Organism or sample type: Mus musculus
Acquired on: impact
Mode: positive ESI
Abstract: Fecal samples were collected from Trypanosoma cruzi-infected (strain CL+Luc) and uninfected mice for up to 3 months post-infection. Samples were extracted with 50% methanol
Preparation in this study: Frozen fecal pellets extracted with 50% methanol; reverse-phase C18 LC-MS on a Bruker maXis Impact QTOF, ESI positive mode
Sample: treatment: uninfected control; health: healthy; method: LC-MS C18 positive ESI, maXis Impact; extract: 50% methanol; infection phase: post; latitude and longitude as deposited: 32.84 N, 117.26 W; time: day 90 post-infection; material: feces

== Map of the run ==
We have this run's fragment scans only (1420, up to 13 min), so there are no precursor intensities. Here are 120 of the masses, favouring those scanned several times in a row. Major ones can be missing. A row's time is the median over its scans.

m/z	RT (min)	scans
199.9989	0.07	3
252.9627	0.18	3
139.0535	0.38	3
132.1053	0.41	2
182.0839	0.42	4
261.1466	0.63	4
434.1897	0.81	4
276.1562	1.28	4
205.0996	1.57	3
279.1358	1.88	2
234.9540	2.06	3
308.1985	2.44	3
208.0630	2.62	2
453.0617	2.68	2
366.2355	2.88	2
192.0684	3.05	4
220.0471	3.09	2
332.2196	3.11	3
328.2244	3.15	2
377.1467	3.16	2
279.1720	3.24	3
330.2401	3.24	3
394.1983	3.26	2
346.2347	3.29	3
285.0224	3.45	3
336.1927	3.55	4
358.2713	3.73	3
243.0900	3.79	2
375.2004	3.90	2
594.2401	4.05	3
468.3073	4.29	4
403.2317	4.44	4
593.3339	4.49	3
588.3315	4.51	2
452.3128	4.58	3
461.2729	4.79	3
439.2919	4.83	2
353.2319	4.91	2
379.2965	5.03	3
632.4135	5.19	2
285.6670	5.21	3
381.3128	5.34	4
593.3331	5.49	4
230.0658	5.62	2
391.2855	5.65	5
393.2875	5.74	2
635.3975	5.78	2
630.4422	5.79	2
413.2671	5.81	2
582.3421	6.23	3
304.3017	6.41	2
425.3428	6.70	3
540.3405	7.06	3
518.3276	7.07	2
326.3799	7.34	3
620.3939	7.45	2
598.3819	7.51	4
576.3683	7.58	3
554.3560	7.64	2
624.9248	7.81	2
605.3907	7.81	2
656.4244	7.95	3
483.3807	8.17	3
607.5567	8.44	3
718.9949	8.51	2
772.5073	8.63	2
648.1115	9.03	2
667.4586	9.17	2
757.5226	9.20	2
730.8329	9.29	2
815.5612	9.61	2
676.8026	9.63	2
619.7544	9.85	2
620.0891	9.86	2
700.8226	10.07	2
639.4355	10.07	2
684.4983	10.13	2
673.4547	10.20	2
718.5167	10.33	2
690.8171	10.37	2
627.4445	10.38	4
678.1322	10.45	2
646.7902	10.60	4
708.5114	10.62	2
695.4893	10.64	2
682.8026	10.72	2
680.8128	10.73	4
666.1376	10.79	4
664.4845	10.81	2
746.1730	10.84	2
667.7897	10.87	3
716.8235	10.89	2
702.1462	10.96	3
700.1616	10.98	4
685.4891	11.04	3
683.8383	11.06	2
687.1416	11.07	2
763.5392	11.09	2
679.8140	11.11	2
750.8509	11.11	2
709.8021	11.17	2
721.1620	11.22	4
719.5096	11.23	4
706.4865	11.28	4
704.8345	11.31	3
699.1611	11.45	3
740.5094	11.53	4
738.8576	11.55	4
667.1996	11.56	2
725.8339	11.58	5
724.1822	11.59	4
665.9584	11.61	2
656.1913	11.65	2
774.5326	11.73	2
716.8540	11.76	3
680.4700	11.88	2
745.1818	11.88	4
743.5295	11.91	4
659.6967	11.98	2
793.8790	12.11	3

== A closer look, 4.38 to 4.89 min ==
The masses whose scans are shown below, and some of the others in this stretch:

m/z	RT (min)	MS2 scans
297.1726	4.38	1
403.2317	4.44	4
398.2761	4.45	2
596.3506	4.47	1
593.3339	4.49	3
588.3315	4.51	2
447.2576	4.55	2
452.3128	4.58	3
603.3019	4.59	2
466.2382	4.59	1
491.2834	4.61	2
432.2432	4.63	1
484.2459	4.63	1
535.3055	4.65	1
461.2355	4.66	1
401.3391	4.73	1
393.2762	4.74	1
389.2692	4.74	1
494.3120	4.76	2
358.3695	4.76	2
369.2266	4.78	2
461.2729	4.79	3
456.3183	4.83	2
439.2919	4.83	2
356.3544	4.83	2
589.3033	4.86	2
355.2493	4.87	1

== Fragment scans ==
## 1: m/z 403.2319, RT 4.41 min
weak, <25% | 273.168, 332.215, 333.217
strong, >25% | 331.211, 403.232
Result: Ion C18H36NaO8+, likely [M+Na]+ of C18H36O8; structure open.
Peak assignments:
  403.232 precursor
  331.211 C15H32NaO6+ (loss of C3H4O2)

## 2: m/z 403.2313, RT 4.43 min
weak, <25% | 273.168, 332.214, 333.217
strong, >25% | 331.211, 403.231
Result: Ion C18H36NaO8+, likely [M+Na]+ of C18H36O8; structure open.
Peak assignments:
  403.231 precursor
  331.211 C15H32NaO6+ (loss of C3H4O2)

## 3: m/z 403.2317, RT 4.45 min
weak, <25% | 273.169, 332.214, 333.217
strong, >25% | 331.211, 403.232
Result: Ion C18H36NaO8+, likely [M+Na]+ of C18H36O8; structure open.
Peak assignments:
  403.232 precursor
  331.211 C15H32NaO6+ (loss of C3H4O2)

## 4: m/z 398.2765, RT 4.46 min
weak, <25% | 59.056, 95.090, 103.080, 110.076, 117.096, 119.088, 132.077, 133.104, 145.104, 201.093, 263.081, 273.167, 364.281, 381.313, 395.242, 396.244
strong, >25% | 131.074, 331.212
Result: Comes out with scan 1, and the two masses fit one molecule, C18H36O8, as [M+Na]+ there and [M+NH4]+ here. That would make the ion C18H40NO8+.

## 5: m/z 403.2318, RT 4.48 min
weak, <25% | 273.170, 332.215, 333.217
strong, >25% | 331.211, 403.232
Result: Ion C18H36NaO8+, likely [M+Na]+ of C18H36O8; structure open.
Peak assignments:
  403.232 precursor
  331.211 C15H32NaO6+ (loss of C3H4O2)

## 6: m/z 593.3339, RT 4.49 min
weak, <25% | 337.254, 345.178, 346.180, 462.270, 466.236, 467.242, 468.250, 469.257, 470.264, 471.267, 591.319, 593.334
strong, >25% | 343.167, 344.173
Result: Ion C33H45N4O6+, likely [M+H]+ of C33H44N4O6; structure open. Class: Tetrapyrroles and derivatives.
Peak assignments:
  593.334 precursor
  469.257 C30H33N2O3+
  468.250 C26H34N3O5+
  466.236 C26H32N3O5+
Chance of each structure for C33H44N4O6 [M+H]+:
  0.12 CCC1=C(C)C(=O)NC1CC1=NC(=Cc2[nH]c(CC3NC(=O)C(CC)C3C)c(C)c2CCC(=O)O)C(CCC(=O)O)=C1C (in silico)
  0.04 CCC=C(C)C(Cc1[nH]c(C=C2N=C(CC3NC(=O)C(C)=C3CC)C(C)=C2CCC(=O)O)c(CCC(=O)O)c1C)NC=O
  0.84 not listed

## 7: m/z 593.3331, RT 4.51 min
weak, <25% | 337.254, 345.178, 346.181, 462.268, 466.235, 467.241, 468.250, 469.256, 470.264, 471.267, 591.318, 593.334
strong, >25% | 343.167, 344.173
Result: Ion C33H45N4O6+, likely [M+H]+ of C33H44N4O6; structure open. Class: Tetrapyrroles and derivatives.
Peak assignments:
  593.334 precursor
  469.256 C30H33N2O3+
  467.241 C30H31N2O3+
  466.235 C26H32N3O5+
Chance of each structure for C33H44N4O6 [M+H]+:
  0.12 CCC1=C(C)C(=O)NC1CC1=NC(=Cc2[nH]c(CC3NC(=O)C(CC)C3C)c(C)c2CCC(=O)O)C(CCC(=O)O)=C1C (in silico)
  0.04 CCC=C(C)C(Cc1[nH]c(C=C2N=C(CC3NC(=O)C(C)=C3CC)C(C)=C2CCC(=O)O)c(CCC(=O)O)c1C)NC=O
  0.84 not listed

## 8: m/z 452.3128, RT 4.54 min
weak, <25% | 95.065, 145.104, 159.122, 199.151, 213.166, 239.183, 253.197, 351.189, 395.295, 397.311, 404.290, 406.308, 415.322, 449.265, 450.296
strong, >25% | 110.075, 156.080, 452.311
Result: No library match. Formula: undetermined. Losses from the precursor: CH2O2 to 406.308.

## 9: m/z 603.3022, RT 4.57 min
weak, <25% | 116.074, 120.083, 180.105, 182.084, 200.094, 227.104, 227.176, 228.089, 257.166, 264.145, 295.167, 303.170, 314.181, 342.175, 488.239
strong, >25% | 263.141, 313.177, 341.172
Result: Ion formula probably C30H43N4O9+.
Peak assignments:
  303.170 C12H23N4O5+
  295.167 C15H23N2O4+
  263.141 C14H19N2O3+
  257.166 C16H21N2O+
  228.089 C10H14NO5+
  227.176 C12H23N2O2+
  227.104 C10H15N2O4+
  200.094 C9H14NO4+
  182.084 C9H12NO3+
  180.105 C10H14NO2+

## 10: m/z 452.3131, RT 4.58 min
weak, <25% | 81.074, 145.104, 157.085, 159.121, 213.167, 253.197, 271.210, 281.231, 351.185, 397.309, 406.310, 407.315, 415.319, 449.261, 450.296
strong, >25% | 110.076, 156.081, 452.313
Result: The ion is C24H42N3O5+. This scan alone may not settle the call.

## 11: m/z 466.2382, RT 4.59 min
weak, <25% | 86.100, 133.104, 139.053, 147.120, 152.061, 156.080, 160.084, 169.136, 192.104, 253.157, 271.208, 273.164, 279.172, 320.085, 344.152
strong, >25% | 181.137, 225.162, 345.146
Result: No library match. Formula: undetermined.

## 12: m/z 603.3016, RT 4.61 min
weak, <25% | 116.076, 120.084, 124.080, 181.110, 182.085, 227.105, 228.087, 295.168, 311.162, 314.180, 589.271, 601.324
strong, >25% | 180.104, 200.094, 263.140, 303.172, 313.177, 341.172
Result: Ion formula probably C30H43N4O9+.
Peak assignments:
  311.162 C15H23N2O5+
  295.168 C15H23N2O4+
  227.105 C10H15N2O4+
  200.094 C9H14NO4+
  180.104 C10H14NO2+

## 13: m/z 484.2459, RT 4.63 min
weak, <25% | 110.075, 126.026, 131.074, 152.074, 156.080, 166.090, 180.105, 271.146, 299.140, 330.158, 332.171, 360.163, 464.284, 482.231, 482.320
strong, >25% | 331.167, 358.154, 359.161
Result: The ion is C26H34N3O6+. This scan alone may not settle the call.
Peak assignments:
  359.161 C19H23N2O5+
  331.167 C18H23N2O4+
  271.146 C16H19N2O2+

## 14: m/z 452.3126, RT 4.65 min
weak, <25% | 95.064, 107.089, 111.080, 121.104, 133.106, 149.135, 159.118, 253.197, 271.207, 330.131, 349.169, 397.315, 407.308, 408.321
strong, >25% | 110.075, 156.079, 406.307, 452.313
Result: Ion formula probably C24H42N3O5+.
Peak assignments:
  452.313 precursor
  271.207 C19H27O+
  159.118 C12H15+
Chance of each structure for C24H41N3O5 [M+H]+:
  0.12 O=C(O)CCCCCCCCCCCCCCCCC(=O)NC(Cc1cnc[nH]1)C(=O)O (in silico)
  0.88 not listed

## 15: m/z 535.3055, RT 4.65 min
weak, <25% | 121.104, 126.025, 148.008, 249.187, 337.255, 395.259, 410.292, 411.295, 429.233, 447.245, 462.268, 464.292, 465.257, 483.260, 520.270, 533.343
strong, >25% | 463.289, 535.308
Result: Ion C25H47N2O8S+, likely [M+H]+ of C25H46N2O8S; structure open. This scan alone may not settle the call.
Peak assignments:
  535.308 precursor
  483.260 C24H39N2O6S+
  465.257 C22H41O8S+ (loss of C3H6N2)
  463.289 C22H43N2O6S+ (loss of C3H4O2)
  447.245 C22H39O7S+ (loss of C3H8N2O)
  410.292 C23H40NO5+
  249.187 C16H25O2+
  148.008 C4H6NO3S+
Chance of each structure for C25H46N2O8S [M+H]+:
  0.16 C[N+](C)(C)CC(CC(=O)[O-])OC(=O)CCCCCCCC=CCCCCCC(=O)NCCS(=O)(=O)O (in silico)
  0.84 not listed

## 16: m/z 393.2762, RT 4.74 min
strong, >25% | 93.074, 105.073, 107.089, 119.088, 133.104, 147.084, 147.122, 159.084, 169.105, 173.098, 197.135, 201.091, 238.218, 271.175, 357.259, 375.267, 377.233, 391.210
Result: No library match. Formula: undetermined. Losses from the precursor: H2O to 375.267, 2 H2O to 357.259.

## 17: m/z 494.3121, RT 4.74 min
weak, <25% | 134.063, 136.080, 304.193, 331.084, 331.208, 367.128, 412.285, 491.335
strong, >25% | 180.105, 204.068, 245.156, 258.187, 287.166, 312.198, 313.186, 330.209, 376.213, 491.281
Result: Ion formula probably C27H44NO7+. This spectrum alone may not be enough to confirm it.
Peak assignments:
  376.213 C21H30NO5+
  331.208 C24H27O+
  330.209 C20H28NO3+
  304.193 C18H26NO3+
  287.166 C18H23O3+
  258.187 C17H24NO+
  245.156 C16H21O2+
  204.068 C11H10NO3+
  180.105 C10H14NO2+

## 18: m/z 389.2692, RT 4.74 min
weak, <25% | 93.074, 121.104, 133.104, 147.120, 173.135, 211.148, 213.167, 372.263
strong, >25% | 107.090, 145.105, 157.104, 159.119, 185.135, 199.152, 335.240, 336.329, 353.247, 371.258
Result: The ion is C24H37O4+. This scan alone may not settle the call.

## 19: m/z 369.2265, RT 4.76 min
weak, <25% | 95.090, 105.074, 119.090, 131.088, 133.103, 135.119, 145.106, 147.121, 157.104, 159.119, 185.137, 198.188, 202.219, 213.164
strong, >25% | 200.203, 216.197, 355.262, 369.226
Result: The ion is C18H34NaO6+. Another ion of the same compound would help confirm this. Some main peaks are unassigned, so the spectrum may be mixed.

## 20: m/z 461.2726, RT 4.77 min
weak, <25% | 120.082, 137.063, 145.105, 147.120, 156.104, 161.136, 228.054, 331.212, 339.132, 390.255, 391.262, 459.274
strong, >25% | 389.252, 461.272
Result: Ion C21H42NaO9+, likely [M+Na]+ of C21H42O9; structure open.
Chance of each structure for C21H42O9 [M+Na]+:
  0.24 CC(O)COC(C)COC(C)COC(C)COC(C)COC(C)COCCC(=O)O
  0.11 CC(O)COC(C)COC(C)COC(C)COC(C)COC(C)COC(C)C(=O)O (in silico)
  0.65 not listed

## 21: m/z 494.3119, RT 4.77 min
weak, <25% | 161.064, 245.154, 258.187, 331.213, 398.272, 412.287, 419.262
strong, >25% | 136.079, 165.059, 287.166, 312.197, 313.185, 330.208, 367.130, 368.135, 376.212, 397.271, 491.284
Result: Ion formula probably C27H44NO7+. This spectrum alone may not be enough to confirm it.

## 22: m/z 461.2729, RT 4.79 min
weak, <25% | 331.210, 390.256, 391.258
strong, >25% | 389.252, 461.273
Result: Ion C21H42NaO9+, likely [M+Na]+ of C21H42O9; structure open.
Chance of each structure for C21H42O9 [M+Na]+:
  0.24 CC(O)COC(C)COC(C)COC(C)COC(C)COC(C)COCCC(=O)O
  0.11 CC(O)COC(C)COC(C)COC(C)COC(C)COC(C)COC(C)C(=O)O (in silico)
  0.65 not listed

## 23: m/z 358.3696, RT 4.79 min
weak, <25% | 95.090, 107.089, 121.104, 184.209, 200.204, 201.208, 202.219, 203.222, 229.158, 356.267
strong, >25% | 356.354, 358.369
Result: Ion C22H48NO2+, likely [M]+ of C22H48NO2; structure open.

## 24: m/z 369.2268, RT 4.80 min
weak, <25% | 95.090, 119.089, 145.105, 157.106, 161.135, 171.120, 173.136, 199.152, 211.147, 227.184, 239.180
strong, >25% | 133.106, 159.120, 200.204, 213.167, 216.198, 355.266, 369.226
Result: The ion is C18H34NaO6+. Another ion of the same compound would help confirm this. Some main peaks are unassigned, so the spectrum may be mixed.

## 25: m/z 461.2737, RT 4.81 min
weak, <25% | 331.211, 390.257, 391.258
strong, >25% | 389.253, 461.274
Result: Ion C21H42NaO9+, likely [M+Na]+ of C21H42O9; structure open.
Chance of each structure for C21H42O9 [M+Na]+:
  0.24 CC(O)COC(C)COC(C)COC(C)COC(C)COC(C)COCCC(=O)O
  0.11 CC(O)COC(C)COC(C)COC(C)COC(C)COC(C)COC(C)C(=O)O (in silico)
  0.65 not listed

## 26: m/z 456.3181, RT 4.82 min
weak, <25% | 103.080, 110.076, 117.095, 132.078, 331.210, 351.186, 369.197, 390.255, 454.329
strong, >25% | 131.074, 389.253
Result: Appears at about the same time as scan 20, and together they fit one molecule, C21H42O9, as [M+Na]+ there and [M+NH4]+ here. The ion is then C21H46NO9+.

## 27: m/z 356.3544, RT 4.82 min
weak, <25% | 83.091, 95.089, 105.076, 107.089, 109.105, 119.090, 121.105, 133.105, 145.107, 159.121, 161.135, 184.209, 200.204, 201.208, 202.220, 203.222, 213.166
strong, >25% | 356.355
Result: Ion formula probably C22H46NO2+.
Peak assignments:
  356.355 precursor
  202.220 C12H28NO+
  200.204 C12H26NO+
  184.209 C12H26N+

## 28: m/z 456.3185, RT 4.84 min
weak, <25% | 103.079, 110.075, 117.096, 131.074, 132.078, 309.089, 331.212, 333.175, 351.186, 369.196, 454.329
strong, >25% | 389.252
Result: Elutes with scan 20, and the two masses fit one molecule, C21H42O9, as [M+Na]+ there and [M+NH4]+ here. That would make the ion C21H46NO9+.

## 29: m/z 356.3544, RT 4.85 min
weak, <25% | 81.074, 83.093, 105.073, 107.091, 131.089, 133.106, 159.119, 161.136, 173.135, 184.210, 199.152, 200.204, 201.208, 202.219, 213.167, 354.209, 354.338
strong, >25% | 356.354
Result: Ion formula probably C22H46NO2+. This scan alone may not settle the call.

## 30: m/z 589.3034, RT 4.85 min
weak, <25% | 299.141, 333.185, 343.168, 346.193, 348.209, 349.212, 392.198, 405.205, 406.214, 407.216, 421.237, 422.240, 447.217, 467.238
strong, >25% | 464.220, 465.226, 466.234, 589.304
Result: Ion C33H41N4O6+, likely [M+H]+ of C33H40N4O6; structure open.

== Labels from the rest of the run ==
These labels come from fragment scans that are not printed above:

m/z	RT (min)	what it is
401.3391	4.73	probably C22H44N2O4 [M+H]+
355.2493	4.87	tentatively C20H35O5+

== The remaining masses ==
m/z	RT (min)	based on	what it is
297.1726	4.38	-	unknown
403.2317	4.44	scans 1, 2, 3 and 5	probably C18H36O8 [M+Na]+
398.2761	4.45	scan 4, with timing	probably [M+NH4]+ of the molecule that gives 403.2317 (C18H36O8)
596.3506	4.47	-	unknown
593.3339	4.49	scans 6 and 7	probably C33H44N4O6 [M+H]+
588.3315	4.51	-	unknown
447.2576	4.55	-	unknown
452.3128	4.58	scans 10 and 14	probably C24H42N3O5+
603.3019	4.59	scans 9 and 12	tentatively C30H43N4O9+
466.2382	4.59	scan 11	unknown
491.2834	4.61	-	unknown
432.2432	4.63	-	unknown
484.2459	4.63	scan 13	probably C26H34N3O6+
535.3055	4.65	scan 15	probably C25H46N2O8S [M+H]+
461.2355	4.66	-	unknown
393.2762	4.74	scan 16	unknown
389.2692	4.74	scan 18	probably C24H37O4+
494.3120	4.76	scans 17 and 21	tentatively C27H44NO7+
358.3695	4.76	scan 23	probably C22H48NO2 [M]+
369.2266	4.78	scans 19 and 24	probably C18H34NaO6+ (the spectrum may be mixed)
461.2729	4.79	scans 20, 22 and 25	probably C21H42O9 [M+Na]+
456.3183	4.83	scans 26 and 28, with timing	probably [M+NH4]+ of the molecule that gives 461.2729 (C21H42O9)
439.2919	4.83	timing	probably [M+H]+ of the molecule that gives 461.2729 (C21H42O9)
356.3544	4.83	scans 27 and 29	tentatively C22H46NO2+
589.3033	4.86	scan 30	probably C33H40N4O6 [M+H]+

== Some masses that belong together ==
- At 4.44 min, 2 masses probably come from one molecule, C18H36O8: 403.2317 [M+Na]+ and 398.2761 [M+NH4]+.
- At 4.79 min, 3 masses probably come from one molecule, C21H42O9: 461.2729 [M+Na]+, 439.2919 [M+H]+ and 456.3183 [M+NH4]+.